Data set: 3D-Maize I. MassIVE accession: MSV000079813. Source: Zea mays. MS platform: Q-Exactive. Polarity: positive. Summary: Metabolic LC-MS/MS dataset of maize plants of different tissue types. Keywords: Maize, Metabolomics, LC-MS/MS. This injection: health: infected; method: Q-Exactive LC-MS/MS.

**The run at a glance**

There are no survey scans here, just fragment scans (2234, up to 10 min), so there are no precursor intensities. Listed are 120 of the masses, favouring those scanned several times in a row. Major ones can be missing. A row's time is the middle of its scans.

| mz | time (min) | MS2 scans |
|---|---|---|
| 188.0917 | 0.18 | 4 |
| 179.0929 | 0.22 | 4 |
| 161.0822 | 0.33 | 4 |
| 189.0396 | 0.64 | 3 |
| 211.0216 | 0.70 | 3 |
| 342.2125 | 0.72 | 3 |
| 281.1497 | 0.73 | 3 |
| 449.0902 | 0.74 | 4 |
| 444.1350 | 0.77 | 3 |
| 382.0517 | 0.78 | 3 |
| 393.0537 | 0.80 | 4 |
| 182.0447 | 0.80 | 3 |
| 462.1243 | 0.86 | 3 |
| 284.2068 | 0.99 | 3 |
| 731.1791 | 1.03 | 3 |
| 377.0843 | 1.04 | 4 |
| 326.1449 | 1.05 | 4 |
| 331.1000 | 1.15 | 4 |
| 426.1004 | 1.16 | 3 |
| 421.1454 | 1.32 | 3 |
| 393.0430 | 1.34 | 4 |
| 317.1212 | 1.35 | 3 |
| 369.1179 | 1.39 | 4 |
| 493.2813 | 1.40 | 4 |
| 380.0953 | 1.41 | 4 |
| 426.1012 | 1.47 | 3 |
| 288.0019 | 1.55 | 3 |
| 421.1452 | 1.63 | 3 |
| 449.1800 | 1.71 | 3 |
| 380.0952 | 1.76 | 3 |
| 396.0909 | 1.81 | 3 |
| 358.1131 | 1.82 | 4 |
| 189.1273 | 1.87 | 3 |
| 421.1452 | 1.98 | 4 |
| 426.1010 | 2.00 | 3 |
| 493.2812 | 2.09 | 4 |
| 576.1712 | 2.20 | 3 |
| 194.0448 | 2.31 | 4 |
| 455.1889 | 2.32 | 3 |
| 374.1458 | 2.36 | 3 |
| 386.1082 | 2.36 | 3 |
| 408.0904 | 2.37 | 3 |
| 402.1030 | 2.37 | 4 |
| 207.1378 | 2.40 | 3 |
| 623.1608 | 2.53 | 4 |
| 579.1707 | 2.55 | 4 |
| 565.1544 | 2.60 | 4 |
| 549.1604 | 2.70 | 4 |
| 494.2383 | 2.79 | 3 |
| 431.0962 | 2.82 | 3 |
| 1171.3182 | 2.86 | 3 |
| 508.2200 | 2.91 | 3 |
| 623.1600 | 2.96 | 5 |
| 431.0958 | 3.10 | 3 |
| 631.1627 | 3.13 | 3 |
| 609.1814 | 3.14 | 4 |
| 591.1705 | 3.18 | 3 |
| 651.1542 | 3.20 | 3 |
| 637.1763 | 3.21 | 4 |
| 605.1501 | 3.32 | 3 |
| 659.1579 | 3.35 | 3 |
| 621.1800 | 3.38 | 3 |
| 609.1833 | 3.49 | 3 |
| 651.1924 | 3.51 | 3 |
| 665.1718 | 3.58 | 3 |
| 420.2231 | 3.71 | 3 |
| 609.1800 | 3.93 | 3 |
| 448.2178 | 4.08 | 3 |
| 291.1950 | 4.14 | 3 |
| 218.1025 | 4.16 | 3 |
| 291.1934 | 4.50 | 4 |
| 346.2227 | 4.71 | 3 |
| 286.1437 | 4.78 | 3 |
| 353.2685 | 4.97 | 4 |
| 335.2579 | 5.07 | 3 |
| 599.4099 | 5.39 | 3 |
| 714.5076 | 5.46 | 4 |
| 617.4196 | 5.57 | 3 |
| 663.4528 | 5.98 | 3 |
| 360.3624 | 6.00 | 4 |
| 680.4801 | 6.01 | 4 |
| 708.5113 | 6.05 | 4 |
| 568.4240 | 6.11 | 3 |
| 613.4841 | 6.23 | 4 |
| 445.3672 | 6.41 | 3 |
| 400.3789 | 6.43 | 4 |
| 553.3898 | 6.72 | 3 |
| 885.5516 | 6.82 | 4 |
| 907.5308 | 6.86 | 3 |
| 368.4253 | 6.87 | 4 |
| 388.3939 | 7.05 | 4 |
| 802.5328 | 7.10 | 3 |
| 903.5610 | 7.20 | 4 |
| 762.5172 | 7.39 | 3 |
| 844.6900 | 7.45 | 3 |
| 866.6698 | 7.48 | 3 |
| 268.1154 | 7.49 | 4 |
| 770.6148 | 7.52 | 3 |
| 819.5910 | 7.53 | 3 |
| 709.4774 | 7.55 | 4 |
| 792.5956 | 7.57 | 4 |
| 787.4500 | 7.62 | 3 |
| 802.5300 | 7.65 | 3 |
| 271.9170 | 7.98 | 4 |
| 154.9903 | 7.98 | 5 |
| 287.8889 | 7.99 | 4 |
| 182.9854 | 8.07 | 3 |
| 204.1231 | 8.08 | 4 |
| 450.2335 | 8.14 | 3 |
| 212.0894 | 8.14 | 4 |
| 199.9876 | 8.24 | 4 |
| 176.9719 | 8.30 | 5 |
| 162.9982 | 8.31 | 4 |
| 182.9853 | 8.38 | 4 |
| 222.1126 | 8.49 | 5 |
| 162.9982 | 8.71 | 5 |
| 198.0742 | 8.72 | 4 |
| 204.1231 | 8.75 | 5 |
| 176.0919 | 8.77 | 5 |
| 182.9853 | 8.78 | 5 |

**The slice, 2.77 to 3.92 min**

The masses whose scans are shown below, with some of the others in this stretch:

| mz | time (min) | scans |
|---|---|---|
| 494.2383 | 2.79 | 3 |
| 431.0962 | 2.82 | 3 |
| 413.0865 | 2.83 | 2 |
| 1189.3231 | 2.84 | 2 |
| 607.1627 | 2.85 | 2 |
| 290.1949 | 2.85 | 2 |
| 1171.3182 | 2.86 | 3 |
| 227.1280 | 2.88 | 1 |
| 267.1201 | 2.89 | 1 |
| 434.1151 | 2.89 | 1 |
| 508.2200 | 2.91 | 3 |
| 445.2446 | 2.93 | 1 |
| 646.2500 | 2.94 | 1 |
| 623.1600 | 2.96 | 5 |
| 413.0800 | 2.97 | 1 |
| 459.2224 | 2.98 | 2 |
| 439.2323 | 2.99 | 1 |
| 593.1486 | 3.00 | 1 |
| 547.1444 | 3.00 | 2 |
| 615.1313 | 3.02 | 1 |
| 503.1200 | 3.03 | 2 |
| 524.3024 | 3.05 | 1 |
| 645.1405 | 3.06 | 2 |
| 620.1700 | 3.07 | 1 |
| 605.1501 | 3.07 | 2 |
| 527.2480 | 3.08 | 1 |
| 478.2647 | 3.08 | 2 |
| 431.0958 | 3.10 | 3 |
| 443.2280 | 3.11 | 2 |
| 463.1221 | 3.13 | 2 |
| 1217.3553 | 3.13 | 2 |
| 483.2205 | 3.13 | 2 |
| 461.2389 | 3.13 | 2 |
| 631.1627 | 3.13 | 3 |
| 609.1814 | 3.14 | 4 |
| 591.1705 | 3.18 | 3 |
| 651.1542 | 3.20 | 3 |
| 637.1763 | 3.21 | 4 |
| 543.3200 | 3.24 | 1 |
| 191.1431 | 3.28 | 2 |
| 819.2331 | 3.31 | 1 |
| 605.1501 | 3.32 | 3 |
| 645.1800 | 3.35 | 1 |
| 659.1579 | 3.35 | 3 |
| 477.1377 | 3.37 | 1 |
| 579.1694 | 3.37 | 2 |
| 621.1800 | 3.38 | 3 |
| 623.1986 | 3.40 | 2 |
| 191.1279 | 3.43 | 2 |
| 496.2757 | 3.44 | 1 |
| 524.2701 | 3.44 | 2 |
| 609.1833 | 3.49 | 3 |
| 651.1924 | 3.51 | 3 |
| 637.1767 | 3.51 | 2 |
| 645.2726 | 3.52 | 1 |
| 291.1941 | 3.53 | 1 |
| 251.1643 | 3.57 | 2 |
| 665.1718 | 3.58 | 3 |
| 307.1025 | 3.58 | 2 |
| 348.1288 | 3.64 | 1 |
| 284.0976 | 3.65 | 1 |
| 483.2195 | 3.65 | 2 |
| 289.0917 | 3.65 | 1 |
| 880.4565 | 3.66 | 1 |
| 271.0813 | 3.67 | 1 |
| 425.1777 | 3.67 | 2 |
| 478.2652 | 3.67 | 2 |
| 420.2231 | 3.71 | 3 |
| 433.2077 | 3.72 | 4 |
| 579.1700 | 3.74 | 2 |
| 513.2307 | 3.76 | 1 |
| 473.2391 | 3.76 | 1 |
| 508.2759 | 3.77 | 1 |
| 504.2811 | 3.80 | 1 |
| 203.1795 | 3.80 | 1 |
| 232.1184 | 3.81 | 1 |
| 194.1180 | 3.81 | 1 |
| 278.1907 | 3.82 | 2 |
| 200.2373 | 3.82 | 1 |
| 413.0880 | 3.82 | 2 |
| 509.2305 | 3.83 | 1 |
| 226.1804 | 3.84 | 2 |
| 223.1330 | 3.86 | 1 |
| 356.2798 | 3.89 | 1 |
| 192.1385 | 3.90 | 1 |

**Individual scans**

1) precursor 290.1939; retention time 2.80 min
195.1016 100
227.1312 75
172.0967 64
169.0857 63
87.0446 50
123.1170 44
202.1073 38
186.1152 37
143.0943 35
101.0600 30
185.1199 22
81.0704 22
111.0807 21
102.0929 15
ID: Small ions: 123.1170 C9H15+, 87.0446 C4H7O2+, 81.0704 C6H9+.

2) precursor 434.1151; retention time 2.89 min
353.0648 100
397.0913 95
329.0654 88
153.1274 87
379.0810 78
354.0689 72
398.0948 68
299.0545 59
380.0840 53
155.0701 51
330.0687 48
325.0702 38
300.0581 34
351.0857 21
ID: Losses from the precursor: 2 H2O to 398.0948, 3 H2O to 380.0840. Small ions: 155.0701 C8H11O3+, 153.1274 C10H17O+.

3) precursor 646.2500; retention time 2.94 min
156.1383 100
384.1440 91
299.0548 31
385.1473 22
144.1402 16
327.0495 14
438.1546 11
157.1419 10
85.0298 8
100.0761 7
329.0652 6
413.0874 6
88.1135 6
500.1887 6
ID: Small ions: 156.1383 C9H18NO+, 100.0761 C5H10NO+.

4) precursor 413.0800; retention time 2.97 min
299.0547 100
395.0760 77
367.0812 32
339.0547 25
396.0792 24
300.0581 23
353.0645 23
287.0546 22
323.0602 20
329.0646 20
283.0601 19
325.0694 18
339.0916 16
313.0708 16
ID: Reads as iron adduct ion (FeC13H27NO8S+).

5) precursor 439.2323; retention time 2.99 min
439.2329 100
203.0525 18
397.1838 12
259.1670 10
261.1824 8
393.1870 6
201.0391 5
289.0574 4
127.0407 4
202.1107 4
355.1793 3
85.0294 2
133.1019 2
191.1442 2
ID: Best ion formula, uncertain: C21H36NaO8+. This scan alone may not settle the call.

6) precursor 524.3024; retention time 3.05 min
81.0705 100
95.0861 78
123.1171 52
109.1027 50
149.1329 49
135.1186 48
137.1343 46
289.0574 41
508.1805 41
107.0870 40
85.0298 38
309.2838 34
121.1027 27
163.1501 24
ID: Small ions: 149.1329 C11H17+, 123.1171 C9H15+, 95.0861 C7H11+, 81.0705 C6H9+.

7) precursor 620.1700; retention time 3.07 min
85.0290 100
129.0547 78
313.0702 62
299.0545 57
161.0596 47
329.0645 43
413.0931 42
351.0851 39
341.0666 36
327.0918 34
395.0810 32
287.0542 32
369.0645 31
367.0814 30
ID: Small ions: 129.0547 C6H9O3+, 85.0290 C4H5O2+. Formula candidates: C25H31N3NaO14+ 0.13; C31H30N3O9S+ 0.12.

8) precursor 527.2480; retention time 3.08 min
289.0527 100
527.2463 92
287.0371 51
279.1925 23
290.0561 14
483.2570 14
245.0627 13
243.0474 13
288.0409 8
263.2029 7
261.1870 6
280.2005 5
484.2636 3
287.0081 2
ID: C24H40NaO11+; most likely C24H40O11 as [M+Na]+. No structure assigned.

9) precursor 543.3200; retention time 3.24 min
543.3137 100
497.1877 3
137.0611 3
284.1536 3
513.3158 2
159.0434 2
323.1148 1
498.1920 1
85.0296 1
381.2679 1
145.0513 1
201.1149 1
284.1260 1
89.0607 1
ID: Losses from the precursor: C6H10O5 to 381.2679. Small ions: 145.0513 C7H5N4+.

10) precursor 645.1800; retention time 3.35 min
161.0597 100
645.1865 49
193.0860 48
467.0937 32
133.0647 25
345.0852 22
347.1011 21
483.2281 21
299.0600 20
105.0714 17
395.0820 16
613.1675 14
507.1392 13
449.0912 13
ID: C29H34NaO15+; most likely C29H34O15 as [M+Na]+. No structure assigned. This scan alone may not settle the call.

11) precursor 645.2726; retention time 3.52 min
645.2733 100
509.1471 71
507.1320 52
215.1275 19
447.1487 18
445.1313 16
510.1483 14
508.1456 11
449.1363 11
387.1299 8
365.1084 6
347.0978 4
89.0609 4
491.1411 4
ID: C28H46NaO15+; most likely C28H46O15 as [M+Na]+. No structure assigned. Class: Saccharolipids.

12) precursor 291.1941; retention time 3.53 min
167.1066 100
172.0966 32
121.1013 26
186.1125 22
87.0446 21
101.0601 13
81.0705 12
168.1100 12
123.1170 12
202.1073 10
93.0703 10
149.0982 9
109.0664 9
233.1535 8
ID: Best ion formula, uncertain: C18H27O3+. This scan alone may not settle the call.

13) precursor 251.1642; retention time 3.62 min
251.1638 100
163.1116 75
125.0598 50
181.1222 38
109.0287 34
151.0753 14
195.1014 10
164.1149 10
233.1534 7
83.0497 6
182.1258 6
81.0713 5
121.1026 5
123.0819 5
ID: The ion is C15H23O3+.

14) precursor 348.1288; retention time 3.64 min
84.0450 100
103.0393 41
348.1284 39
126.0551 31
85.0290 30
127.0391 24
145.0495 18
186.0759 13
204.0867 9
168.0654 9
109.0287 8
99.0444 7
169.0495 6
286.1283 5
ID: Fragment formulas: 145.0495 C6H9O4+, 127.0391 C6H7O3+, 126.0551 C6H8NO2+, 103.0393 C4H7O3+, 85.0290 C4H5O2+, 84.0450 C4H6NO+. The ion is C14H22NO9+. Class: Organooxygen compounds.

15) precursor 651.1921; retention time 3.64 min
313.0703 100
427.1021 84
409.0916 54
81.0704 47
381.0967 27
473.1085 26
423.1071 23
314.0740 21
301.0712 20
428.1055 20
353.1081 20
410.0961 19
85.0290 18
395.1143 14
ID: C30H35O16+; most likely C30H34O16 as [M+H]+. No structure assigned. Class: Flavonoids.

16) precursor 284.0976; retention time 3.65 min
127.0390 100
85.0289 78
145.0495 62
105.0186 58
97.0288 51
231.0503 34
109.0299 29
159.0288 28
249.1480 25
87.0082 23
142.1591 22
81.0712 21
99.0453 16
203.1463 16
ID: C9H18NO9+; most likely C9H14O9 as [M+NH4]+. No structure assigned.
Candidates for C9H14O9 [M+NH4]+, with the chance of each:
- O=C(O)CC(=O)OCC1OC(O)C(O)C(O)C1O 0.38
- none of these 0.62

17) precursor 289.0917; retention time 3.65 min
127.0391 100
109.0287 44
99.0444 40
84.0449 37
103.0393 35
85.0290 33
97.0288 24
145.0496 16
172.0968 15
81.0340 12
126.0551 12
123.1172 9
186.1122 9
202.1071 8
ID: Fragments: 127.0391 C6H7O3+, 109.0287 C6H5O2+, 103.0393 C4H7O3+, 99.0444 C5H7O2+. The ion is C12H17O8+.

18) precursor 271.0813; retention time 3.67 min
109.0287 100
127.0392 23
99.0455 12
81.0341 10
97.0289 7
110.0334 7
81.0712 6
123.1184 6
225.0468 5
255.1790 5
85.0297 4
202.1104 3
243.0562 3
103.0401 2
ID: The ion is C12H15O7+. This ion alone may not settle the call.

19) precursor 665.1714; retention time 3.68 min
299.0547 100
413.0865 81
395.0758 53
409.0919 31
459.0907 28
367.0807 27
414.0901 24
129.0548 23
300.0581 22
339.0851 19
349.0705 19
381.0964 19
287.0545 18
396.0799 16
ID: Fragment formulas: 413.0865 C21H17O9+, 409.0919 C22H17O8+, 395.0758 C21H15O8+, 367.0807 C20H15O7+, 299.0547 C16H11O6+, 129.0548 C6H9O3+. C30H33O17+; most likely C30H32O17 as [M+H]+. No structure assigned.

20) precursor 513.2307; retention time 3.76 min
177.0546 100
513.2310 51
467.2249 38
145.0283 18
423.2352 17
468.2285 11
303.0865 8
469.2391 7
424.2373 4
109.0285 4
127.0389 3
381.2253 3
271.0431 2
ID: Losses from the precursor: CH2O2 to 467.2249. C23H38NaO11+; most likely C23H38O11 as [M+Na]+. No structure assigned. This ion alone may not settle the call.

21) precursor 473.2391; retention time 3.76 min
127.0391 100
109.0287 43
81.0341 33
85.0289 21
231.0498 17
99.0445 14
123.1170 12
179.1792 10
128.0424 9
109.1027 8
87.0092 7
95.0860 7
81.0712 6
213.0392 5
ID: Best ion formula, uncertain: C24H33N4O6+. This spectrum alone may not be enough to confirm it.

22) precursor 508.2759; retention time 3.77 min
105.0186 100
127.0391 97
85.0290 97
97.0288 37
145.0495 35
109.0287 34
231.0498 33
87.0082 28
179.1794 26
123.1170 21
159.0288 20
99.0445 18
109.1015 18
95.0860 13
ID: Comes out with scan 20, and the two masses fit one molecule, C23H38O11, as [M+Na]+ there and [M+NH4]+ here. The ion is then C23H42NO11+.

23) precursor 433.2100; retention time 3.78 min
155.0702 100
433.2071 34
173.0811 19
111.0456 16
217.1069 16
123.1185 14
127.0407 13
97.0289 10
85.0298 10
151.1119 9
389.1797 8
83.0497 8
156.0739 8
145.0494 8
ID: Small ions: 173.0811 C8H13O4+, 155.0702 C8H11O3+, 151.1119 C10H15O+, 97.0289 C5H5O2+, 83.0497 C5H7O+.

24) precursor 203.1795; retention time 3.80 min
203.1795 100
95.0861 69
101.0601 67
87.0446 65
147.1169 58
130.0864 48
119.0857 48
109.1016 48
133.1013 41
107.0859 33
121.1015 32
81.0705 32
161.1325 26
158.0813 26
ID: The ion is C15H23+.

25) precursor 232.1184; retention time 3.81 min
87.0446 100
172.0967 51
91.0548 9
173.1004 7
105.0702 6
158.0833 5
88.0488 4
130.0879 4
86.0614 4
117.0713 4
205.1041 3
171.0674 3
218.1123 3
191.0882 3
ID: Losses from the precursor: C2H4O2 to 172.0967. Tentatively 2-[acetyl(2-acetyloxyethyl)amino]ethyl acetate, CC(=O)OCCN(CCOC(C)=O)C(C)=O (C10H17NO5, [M+H]+). This ion alone may not settle the call.

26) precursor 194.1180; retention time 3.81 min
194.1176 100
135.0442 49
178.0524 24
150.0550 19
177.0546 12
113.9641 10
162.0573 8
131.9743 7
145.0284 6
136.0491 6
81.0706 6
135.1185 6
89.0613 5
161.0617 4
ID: Losses from the precursor: C3H9N to 135.0442. The ion is C11H16NO2+. This scan alone may not settle the call.

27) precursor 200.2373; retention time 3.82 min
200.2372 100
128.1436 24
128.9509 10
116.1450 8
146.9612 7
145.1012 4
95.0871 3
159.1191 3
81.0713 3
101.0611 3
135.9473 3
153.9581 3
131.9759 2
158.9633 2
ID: Best ion formula, uncertain: C13H30N+.

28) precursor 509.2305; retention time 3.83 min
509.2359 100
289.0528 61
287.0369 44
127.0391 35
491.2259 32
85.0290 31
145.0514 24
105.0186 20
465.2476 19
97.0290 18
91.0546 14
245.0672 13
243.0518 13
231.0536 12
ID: Small ions: 145.0514 C7H5N4+, 127.0391 C6H7O3+, 105.0186 C3H5O4+, 97.0290 C5H5O2+, 85.0290 C4H5O2+.

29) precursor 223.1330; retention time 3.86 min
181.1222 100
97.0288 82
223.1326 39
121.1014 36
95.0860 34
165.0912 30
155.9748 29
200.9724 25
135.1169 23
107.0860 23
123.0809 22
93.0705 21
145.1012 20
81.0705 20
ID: The ion is C13H19O3+.

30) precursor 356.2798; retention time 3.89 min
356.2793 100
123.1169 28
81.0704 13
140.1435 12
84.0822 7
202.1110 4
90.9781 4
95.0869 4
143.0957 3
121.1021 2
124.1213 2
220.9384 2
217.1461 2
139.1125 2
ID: Small ions: 140.1435 C9H18N+, 139.1125 C9H15O+, 123.1169 C9H15+, 81.0704 C6H9+. Formula candidates: C20H38NO4+ 0.71.

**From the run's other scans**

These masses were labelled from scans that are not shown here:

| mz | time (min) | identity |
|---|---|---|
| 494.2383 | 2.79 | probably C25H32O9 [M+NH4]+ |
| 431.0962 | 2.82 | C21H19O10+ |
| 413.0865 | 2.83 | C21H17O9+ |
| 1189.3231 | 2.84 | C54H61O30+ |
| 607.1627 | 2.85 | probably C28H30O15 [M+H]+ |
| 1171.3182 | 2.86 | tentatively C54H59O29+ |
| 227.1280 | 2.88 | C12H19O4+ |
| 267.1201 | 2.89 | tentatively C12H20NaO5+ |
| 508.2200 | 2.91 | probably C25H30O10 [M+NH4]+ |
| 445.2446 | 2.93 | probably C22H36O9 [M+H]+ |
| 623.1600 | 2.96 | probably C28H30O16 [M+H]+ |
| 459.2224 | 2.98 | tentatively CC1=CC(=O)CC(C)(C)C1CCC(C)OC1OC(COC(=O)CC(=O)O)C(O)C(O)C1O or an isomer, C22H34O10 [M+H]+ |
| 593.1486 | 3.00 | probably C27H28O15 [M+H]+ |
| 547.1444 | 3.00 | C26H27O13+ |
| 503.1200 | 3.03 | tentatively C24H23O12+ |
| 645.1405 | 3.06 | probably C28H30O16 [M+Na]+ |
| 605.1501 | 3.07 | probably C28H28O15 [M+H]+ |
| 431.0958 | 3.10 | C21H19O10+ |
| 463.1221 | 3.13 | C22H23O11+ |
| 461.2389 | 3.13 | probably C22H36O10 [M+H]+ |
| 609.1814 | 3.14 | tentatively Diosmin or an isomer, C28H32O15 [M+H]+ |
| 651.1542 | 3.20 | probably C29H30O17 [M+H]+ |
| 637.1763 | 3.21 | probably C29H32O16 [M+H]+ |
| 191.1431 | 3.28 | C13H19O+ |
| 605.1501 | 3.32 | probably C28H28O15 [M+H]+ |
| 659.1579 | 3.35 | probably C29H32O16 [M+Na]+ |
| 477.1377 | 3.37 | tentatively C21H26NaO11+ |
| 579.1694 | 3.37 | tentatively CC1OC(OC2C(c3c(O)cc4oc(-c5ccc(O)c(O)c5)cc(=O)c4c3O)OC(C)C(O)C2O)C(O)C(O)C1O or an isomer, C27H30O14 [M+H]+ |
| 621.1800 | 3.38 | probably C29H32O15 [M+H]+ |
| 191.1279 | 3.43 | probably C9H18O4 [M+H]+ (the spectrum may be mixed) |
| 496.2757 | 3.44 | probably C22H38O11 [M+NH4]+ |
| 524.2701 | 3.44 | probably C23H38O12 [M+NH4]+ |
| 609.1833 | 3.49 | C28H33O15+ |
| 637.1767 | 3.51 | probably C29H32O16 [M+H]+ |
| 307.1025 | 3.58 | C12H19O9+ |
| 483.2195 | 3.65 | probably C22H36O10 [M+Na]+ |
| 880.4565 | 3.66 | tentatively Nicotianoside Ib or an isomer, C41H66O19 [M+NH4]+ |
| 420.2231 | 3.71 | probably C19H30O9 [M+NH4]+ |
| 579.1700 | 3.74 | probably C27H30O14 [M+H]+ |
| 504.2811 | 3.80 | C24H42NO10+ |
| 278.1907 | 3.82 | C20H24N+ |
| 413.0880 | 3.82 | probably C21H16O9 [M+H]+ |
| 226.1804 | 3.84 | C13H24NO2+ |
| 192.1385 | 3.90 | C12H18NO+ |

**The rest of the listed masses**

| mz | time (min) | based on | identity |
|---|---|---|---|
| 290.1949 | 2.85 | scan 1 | not assigned |
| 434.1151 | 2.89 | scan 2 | not assigned |
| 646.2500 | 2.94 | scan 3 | not assigned |
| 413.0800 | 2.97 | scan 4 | probably an iron adduct ion |
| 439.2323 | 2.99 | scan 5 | tentatively C21H36NaO8+ |
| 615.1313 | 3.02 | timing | probably [M+Na]+ of the molecule that gives 593.1486 (C27H28O15) |
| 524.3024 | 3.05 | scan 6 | not assigned |
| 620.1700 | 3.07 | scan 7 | not assigned |
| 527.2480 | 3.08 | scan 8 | probably C24H40O11 [M+Na]+ |
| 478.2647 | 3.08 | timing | probably [M+NH4]+ of the molecule that gives 461.2389 (C22H36O10) |
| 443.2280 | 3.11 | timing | probably [M+H-H2O]+ of the molecule that gives 461.2389 (C22H36O10) |
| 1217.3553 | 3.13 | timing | probably [2M+H]+ of the molecule that gives 609.1814 (tentatively Diosmin or an isomer) |
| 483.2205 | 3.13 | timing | probably [M+Na]+ of the molecule that gives 461.2389 (C22H36O10) |
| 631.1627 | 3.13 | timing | probably [M+Na]+ of the molecule that gives 609.1814 (tentatively Diosmin or an isomer) |
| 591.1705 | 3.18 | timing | probably [M+H-H2O]+ of the molecule that gives 609.1814 (tentatively Diosmin or an isomer) |
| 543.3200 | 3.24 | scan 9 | not assigned |
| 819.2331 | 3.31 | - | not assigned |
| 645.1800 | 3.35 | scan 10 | probably C29H34O15 [M+Na]+ |
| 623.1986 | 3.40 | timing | probably [M+H]+ of the molecule that gives 645.1800 (C29H34O15) |
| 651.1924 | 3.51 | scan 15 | probably C30H34O16 [M+H]+ |
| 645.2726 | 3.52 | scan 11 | probably C28H46O15 [M+Na]+ |
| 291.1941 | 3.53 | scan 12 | tentatively C18H27O3+ |
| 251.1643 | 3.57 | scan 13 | C15H23O3+ |
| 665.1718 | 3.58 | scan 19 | probably C30H32O17 [M+H]+ |
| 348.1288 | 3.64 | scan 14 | C14H22NO9+ |
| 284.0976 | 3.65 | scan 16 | probably C9H14O9 [M+NH4]+ |
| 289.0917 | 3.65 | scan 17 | C12H17O8+ |
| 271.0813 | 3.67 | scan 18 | probably C12H15O7+ |
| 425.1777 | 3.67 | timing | probably [M+Na]+ of the molecule that gives 420.2231 (C19H30O9) |
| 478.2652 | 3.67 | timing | probably [M+NH4]+ of the molecule that gives 483.2195 (C22H36O10) |
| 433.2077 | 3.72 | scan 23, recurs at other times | not assigned (perhaps background, or a peak's tail) |
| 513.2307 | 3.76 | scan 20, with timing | probably [M+Na]+ of the molecule that gives 508.2759 (C23H38O11) |
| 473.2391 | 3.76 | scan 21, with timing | tentatively C24H33N4O6+, though it may just be [M+H-H2O]+ of the molecule that gives 508.2759 (C23H38O11) |
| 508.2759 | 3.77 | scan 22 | probably C23H38O11 [M+NH4]+ |
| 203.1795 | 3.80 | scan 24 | C15H23+ |
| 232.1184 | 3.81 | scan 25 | tentatively 2-[acetyl(2-acetyloxyethyl)amino]ethyl acetate, C10H17NO5 [M+H]+, usually a lab contaminant |
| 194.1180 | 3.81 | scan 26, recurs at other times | probably C11H16NO2+ (perhaps background, or a peak's tail) |
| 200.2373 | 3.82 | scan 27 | tentatively C13H30N+ |
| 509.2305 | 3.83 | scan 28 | not assigned |
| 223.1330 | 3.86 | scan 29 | C13H19O3+ |
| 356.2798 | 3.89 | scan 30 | not assigned |

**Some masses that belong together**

- At 3.00 min, 2 masses probably come from one molecule, C27H28O15: 593.1486 [M+H]+ and 615.1313 [M+Na]+.
- At 3.13 min, 4 masses probably come from one molecule, C22H36O10: 461.2389 [M+H]+, 483.2205 [M+Na]+, 478.2647 [M+NH4]+ and 443.2280 [M+H-H2O]+.
- At 3.14 min, 4 masses probably come from one molecule, tentatively Diosmin or an isomer (C28H32O15): 609.1814 [M+H]+, 631.1627 [M+Na]+, 591.1705 [M+H-H2O]+ and 1217.3553 [2M+H]+.
- At 3.35 min, 2 masses probably come from one molecule, C29H34O15: 645.1800 [M+Na]+ and 623.1986 [M+H]+.
- At 3.65 min, 2 masses probably come from one molecule, C22H36O10: 483.2195 [M+Na]+ and 478.2652 [M+NH4]+.
- At 3.71 min, 2 masses probably come from one molecule, C19H30O9: 420.2231 [M+NH4]+ and 425.1777 [M+Na]+.
- At 3.77 min, 2 masses probably come from one molecule, C23H38O11: 508.2759 [M+NH4]+ and 513.2307 [M+Na]+.